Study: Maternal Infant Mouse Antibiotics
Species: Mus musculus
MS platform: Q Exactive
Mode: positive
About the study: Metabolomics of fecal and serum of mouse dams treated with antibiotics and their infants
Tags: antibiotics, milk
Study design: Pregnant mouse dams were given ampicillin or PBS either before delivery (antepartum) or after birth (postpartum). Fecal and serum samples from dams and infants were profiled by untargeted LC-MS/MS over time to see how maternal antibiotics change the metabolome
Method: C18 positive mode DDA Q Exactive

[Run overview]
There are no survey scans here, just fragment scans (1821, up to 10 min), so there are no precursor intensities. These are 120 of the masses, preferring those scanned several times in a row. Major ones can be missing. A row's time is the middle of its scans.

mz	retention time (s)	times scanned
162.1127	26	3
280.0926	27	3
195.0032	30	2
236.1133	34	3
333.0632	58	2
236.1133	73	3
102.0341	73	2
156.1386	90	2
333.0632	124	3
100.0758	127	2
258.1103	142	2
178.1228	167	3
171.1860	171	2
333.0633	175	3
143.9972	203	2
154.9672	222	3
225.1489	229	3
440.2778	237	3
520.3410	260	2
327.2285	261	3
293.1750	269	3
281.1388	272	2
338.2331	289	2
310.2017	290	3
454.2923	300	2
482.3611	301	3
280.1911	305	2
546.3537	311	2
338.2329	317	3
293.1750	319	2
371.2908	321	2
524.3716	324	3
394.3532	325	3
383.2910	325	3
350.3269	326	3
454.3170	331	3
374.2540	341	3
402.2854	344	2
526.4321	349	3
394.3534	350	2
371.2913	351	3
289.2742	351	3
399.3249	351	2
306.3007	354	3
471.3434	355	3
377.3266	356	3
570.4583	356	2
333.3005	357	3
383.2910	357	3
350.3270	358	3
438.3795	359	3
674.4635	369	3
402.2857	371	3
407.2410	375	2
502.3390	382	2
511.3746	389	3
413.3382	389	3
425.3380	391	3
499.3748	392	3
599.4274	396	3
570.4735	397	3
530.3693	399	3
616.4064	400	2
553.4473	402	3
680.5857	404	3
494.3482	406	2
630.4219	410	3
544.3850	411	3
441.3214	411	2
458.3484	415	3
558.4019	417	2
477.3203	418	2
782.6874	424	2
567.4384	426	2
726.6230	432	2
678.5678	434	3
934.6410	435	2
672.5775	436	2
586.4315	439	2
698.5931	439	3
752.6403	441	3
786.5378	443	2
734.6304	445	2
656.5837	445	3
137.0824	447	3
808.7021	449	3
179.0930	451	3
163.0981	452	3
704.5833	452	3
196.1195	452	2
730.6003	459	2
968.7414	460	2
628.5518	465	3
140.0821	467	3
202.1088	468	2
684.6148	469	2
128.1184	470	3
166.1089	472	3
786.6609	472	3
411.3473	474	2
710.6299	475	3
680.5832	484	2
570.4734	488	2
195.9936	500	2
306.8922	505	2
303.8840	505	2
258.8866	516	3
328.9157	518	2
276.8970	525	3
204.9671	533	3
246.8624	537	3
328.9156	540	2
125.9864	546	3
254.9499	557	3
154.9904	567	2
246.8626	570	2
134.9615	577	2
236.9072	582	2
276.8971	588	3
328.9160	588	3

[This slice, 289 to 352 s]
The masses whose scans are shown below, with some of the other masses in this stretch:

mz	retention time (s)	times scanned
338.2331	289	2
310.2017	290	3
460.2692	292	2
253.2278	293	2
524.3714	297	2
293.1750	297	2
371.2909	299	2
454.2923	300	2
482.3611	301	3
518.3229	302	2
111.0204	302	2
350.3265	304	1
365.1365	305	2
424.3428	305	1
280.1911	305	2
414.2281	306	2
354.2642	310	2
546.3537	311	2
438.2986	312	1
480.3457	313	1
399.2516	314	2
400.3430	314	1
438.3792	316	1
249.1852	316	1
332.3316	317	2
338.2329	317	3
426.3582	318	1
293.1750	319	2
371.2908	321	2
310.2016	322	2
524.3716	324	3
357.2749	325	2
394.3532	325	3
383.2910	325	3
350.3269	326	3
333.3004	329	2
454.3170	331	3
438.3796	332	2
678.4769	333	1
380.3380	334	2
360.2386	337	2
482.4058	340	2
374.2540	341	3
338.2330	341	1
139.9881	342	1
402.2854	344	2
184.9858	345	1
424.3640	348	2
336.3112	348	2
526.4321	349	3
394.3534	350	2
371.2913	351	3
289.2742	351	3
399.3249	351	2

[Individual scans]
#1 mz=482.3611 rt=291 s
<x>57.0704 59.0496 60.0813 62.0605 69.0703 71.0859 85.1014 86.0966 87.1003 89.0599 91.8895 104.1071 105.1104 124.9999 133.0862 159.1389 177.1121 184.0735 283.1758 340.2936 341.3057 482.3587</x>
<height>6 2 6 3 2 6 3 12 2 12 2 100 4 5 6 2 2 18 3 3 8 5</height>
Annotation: [M+H]+ of C24H52NO6P. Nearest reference: LPC O-16:0; the fit is partial.

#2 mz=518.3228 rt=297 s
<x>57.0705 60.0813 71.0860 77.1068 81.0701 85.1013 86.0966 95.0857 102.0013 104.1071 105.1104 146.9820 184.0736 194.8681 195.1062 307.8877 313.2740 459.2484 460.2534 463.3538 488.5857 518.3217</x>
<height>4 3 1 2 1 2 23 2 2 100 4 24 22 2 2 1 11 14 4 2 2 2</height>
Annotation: C24H50NO7P, seen as [M+Na]+: LPC 16:0. The spectrum gives chain length, not branching or attachment site.

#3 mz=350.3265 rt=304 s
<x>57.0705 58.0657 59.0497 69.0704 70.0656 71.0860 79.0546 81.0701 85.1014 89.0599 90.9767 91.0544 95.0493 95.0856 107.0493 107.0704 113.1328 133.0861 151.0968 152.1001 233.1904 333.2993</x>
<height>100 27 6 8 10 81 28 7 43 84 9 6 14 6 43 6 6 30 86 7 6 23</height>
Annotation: Fragment formulas: 151.0968 C6H15O4+, 71.0860 C5H11+, 57.0705 C4H9+. The ion is C19H44NO4+. Likely class: Organooxygen compounds.

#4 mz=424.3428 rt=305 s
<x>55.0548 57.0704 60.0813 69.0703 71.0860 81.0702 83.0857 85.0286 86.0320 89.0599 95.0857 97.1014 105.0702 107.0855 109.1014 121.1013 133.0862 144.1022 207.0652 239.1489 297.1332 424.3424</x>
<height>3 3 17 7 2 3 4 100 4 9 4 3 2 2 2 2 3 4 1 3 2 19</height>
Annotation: The ion is C25H46NO4+. Likely class: Fatty Acyls.

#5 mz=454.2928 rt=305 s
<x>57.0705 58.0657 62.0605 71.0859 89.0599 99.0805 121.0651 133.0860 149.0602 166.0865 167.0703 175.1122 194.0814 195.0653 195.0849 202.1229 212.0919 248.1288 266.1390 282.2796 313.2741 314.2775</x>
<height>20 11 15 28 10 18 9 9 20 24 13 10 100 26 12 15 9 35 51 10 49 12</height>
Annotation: Assigned product ions: 313.2741 C19H37O3+, 248.1288 C14H18NO3+, 195.0653 C10H11O4+, 194.0814 C10H12NO3+, 166.0865 C9H12NO2+, 71.0859 C5H11+. lysophosphatidylethanolamine; LPE 16:0; C21H44NO7P; [M+H]+. Branching and the place of the chain on the backbone are not determined.

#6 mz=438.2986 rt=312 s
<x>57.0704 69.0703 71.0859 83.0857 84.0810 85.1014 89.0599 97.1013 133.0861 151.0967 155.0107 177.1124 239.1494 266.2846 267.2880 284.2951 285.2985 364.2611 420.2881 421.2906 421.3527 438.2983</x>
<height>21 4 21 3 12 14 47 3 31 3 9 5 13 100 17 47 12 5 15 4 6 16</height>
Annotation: Tentative: LPE O-16:1 (C21H44NO6P, [M+H]+).

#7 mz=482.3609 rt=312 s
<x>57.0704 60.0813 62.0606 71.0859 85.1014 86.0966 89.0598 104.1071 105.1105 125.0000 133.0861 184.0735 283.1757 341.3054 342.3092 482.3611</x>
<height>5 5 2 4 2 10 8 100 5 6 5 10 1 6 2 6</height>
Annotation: Marker ions: 184.0735 phosphocholine head group, 104.1071 choline. LPC O-16:0, C24H52NO6P, [M+H]+ (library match). Branching and the place of the chain on the backbone are not determined. Belongs to ether lysophosphatidylcholine.

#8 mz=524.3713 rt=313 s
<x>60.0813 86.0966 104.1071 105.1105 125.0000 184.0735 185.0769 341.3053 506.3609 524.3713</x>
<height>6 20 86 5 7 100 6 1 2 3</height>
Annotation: [M+H]+ of LPC 18:0, C26H54NO7P (rule-based lipid annotation).

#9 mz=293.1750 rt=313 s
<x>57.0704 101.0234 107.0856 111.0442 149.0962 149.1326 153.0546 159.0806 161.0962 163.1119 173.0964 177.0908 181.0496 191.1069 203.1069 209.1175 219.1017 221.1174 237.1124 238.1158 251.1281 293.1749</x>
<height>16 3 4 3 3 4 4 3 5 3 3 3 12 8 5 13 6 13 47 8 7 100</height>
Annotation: The ion is C17H25O4+.

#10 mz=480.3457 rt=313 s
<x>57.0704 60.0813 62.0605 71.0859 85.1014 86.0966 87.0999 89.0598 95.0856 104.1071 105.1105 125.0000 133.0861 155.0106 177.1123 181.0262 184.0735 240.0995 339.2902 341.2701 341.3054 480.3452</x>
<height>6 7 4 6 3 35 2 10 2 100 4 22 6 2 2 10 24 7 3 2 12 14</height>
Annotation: Assigned ions: 184.0735 C5H15NO4P+, 104.1071 C5H14NO+, 86.0966 C5H12N+. The ion is C24H51NO6P+. Likely class: Glycerophospholipids.

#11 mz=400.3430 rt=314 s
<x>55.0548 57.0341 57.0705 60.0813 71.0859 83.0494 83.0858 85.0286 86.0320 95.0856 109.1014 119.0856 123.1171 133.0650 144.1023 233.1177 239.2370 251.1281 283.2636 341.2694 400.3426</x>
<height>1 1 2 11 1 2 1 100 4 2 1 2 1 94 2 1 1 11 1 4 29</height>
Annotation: Peaks explained: 341.2694 C20H37O4+, 133.0650 C9H9O+, 85.0286 C4H5O2+, 60.0813 C3H10N+. [M+H]+ of CAR 16:0, C23H45NO4 (rule-based lipid annotation).

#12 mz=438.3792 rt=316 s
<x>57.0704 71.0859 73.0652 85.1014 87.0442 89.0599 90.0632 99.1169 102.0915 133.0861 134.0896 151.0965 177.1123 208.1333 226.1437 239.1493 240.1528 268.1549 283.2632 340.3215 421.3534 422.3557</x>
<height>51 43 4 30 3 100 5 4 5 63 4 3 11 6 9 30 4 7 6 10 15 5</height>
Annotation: Likely formula C23H48O6 ([M+NH4]+, ion C23H52NO6+). Likely class: Organooxygen compounds.

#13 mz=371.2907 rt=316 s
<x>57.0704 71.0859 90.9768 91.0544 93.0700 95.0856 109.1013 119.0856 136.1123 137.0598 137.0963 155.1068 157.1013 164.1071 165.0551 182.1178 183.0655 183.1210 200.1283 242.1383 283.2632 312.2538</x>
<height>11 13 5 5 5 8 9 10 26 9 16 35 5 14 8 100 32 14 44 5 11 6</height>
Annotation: Fragment formulas: 200.1283 C10H18NO3+, 183.0655 C9H11O4+, 182.1178 C10H16NO2+, 155.1068 C9H15O2+, 137.0963 C9H13O+, 136.1123 C9H14N+. The ion is C20H39N2O4+. Likely class: Fatty Acyls.

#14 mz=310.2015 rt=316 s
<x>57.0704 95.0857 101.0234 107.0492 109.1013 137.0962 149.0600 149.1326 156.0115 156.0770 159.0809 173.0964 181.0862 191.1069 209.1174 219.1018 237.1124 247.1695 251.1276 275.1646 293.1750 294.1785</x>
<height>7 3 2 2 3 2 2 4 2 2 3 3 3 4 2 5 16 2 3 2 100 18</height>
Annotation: Fragment formulas: 293.1750 C17H25O4+, 237.1124 C13H17O4+, 149.1326 C11H17+, 57.0704 C4H9+. The ion is C17H28NO4+. Possibly formed in the source.

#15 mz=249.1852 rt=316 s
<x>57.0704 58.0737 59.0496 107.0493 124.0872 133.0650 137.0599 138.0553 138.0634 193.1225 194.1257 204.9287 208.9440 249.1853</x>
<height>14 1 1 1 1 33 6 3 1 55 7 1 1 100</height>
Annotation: Peaks explained: 193.1225 C12H17O2+, 137.0599 C8H9O2+, 133.0650 C9H9O+, 57.0704 C4H9+. Likely formula C16H24O2 ([M+H]+, ion C16H25O2+).
Ranked candidates for C16H24O2 [M+H]+:
  3',5'-Bis(tert-butyl)-4'-hydroxyacetophenone, CC(=O)c1cc(C(C)(C)C)c(O)c(C(C)(C)C)c1 0.43
  1-(3,5-dibutyl-4-hydroxyphenyl)ethanone, CCCCc1cc(C(C)=O)cc(CCCC)c1O 0.03
  none of these 0.54

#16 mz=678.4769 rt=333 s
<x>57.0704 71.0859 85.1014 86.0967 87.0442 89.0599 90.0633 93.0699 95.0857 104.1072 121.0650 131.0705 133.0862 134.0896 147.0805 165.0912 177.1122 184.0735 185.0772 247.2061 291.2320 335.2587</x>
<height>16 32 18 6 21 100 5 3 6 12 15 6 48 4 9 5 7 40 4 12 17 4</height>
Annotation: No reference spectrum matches. No confident formula. By mass alone: 133.0862 C6H13O3+, 89.0599 C4H9O2+, 87.0442 C4H7O2+, 85.1014 C6H13+, 71.0859 C5H11+. Possible markers: 133.0862 (polyethylene glycol unit), 89.0599 (polyethylene glycol unit).

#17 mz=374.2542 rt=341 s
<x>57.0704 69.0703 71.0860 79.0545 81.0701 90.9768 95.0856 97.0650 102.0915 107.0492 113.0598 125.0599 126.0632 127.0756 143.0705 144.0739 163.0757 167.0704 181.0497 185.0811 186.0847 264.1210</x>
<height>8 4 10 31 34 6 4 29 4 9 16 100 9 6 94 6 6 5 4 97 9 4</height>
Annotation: Likely formula C19H32O6 ([M+NH4]+, ion C19H36NO6+).

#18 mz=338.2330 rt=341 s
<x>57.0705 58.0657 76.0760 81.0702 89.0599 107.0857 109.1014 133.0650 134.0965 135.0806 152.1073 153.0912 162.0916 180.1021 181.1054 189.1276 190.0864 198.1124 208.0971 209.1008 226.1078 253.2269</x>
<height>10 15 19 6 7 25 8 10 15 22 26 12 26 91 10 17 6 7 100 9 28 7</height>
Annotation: Likely formula C19H31NO4 ([M+H]+, ion C19H32NO4+).

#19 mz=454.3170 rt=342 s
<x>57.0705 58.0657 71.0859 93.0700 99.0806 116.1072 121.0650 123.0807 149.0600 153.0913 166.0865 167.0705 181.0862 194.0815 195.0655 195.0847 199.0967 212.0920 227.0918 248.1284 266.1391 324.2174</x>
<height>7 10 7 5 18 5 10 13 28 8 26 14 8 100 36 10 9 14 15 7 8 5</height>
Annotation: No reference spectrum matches. No confident formula. By mass alone: 123.0807 C8H11O+, 121.0650 C8H9O+, 99.0806 C6H11O+, 58.0657 C3H8N+, 57.0705 C4H9+.

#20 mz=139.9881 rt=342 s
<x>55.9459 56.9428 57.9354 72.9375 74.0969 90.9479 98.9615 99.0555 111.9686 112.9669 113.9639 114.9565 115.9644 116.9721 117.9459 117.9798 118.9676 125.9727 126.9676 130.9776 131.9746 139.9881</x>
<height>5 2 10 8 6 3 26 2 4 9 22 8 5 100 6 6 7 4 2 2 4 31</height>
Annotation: Reads as inorganic or metal-containing ion.

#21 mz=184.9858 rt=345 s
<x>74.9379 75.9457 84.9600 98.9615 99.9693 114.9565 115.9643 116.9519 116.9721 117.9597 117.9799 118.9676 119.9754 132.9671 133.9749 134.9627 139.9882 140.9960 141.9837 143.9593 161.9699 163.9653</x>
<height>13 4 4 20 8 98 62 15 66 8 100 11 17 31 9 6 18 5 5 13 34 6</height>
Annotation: Reads as inorganic or metal-containing ion.

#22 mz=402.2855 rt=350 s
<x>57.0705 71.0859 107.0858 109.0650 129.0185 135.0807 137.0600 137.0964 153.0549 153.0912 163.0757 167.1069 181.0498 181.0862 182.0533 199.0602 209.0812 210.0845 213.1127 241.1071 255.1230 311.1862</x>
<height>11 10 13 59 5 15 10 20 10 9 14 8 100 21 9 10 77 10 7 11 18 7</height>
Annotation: Likely formula C21H36O6 ([M+NH4]+, ion C21H40NO6+). This scan alone may not settle the call.
Ranked candidates for C21H36O6 [M+NH4]+:
  tributyl cyclohexane-1,2,4-tricarboxylate, CCCCOC(=O)C1CCC(C(=O)OCCCC)C(C(=O)OCCCC)C1 0.18
  tributyl cyclohexane-1,2,3-tricarboxylate, CCCCOC(=O)C1CCCC(C(=O)OCCCC)C1C(=O)OCCCC 0.11
  tributyl cyclohexane-1,3,5-tricarboxylate, CCCCOC(=O)C1CC(C(=O)OCCCC)CC(C(=O)OCCCC)C1 0.09
  tris(2-methylpropyl) cyclohexane-1,2,3-tricarboxylate, CC(C)COC(=O)C1CCCC(C(=O)OCC(C)C)C1C(=O)OCC(C)C 0.07
  tris(2-methylpropyl) cyclohexane-1,3,5-tricarboxylate, CC(C)COC(=O)C1CC(C(=O)OCC(C)C)CC(C(=O)OCC(C)C)C1 0.05
  none of these 0.50

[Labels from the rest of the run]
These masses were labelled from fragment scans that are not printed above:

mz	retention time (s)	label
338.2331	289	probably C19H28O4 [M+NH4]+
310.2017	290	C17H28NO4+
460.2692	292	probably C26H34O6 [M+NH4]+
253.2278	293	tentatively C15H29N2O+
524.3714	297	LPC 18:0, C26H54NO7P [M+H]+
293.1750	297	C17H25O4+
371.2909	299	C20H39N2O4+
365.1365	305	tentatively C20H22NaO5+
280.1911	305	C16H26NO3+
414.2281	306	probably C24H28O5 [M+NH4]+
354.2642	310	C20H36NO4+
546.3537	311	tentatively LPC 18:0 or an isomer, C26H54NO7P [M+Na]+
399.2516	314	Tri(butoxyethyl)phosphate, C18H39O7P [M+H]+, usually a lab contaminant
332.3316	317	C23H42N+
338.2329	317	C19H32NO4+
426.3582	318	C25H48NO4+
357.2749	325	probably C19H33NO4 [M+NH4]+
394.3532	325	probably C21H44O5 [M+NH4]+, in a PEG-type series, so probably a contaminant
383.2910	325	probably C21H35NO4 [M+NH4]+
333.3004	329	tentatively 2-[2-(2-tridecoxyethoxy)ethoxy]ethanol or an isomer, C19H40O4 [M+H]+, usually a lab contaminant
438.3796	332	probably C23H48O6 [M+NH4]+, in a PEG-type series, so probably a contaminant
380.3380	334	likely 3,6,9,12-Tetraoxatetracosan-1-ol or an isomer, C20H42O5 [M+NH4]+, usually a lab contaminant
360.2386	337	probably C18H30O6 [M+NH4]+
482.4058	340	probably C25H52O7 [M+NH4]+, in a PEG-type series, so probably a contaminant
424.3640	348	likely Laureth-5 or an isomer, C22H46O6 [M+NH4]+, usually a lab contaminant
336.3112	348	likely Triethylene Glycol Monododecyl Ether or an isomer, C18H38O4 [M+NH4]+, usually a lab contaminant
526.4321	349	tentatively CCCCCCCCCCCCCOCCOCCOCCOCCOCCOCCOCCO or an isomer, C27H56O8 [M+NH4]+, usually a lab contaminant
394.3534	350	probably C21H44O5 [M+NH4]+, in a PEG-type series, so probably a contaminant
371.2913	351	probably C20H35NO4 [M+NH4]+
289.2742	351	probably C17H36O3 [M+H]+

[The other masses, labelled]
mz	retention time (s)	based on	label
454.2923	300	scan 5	LPE 16:0, C21H44NO7P [M+H]+
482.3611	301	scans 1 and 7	putatively LPC O-16:0, C24H52NO6P [M+H]+
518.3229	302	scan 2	putatively LPC 16:0, C24H50NO7P [M+Na]+
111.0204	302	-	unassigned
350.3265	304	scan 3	C19H44NO4+, in a PEG-type series, so probably a contaminant
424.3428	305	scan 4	C25H46NO4+
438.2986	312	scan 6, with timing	tentatively LPE O-16:1 or an isomer, C21H44NO6P [M+H]+, though it may just be [M+K]+ of the molecule that gives 400.3430 (CAR 16:0)
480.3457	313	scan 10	C24H51NO6P+
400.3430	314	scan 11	CAR 16:0, C23H45NO4 [M+H]+
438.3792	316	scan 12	probably C23H48O6 [M+NH4]+, in a PEG-type series, so probably a contaminant
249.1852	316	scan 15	probably C16H24O2 [M+H]+
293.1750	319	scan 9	C17H25O4+
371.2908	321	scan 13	C20H39N2O4+
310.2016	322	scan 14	C17H28NO4+
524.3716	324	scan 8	LPC 18:0, C26H54NO7P [M+H]+
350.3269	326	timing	probably [M+NH4]+ of the molecule that gives 333.3004 (tentatively 2-[2-(2-tridecoxyethoxy)ethoxy]ethanol or an isomer), usually a lab contaminant
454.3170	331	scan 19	unassigned
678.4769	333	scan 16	unassigned
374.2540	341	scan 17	probably C19H32O6 [M+NH4]+
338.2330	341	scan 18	probably C19H31NO4 [M+H]+
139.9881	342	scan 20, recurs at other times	probably an inorganic or metal-containing ion (perhaps background, or a peak's tail)
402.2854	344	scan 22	probably C21H36O6 [M+NH4]+
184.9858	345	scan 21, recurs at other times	probably an inorganic or metal-containing ion (perhaps background, or a peak's tail)
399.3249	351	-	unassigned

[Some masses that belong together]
- At 329 s, 2 masses probably come from one molecule, tentatively 2-[2-(2-tridecoxyethoxy)ethoxy]ethanol or an isomer (C19H40O4), usually a lab contaminant: 333.3004 [M+H]+ and 350.3269 [M+NH4]+.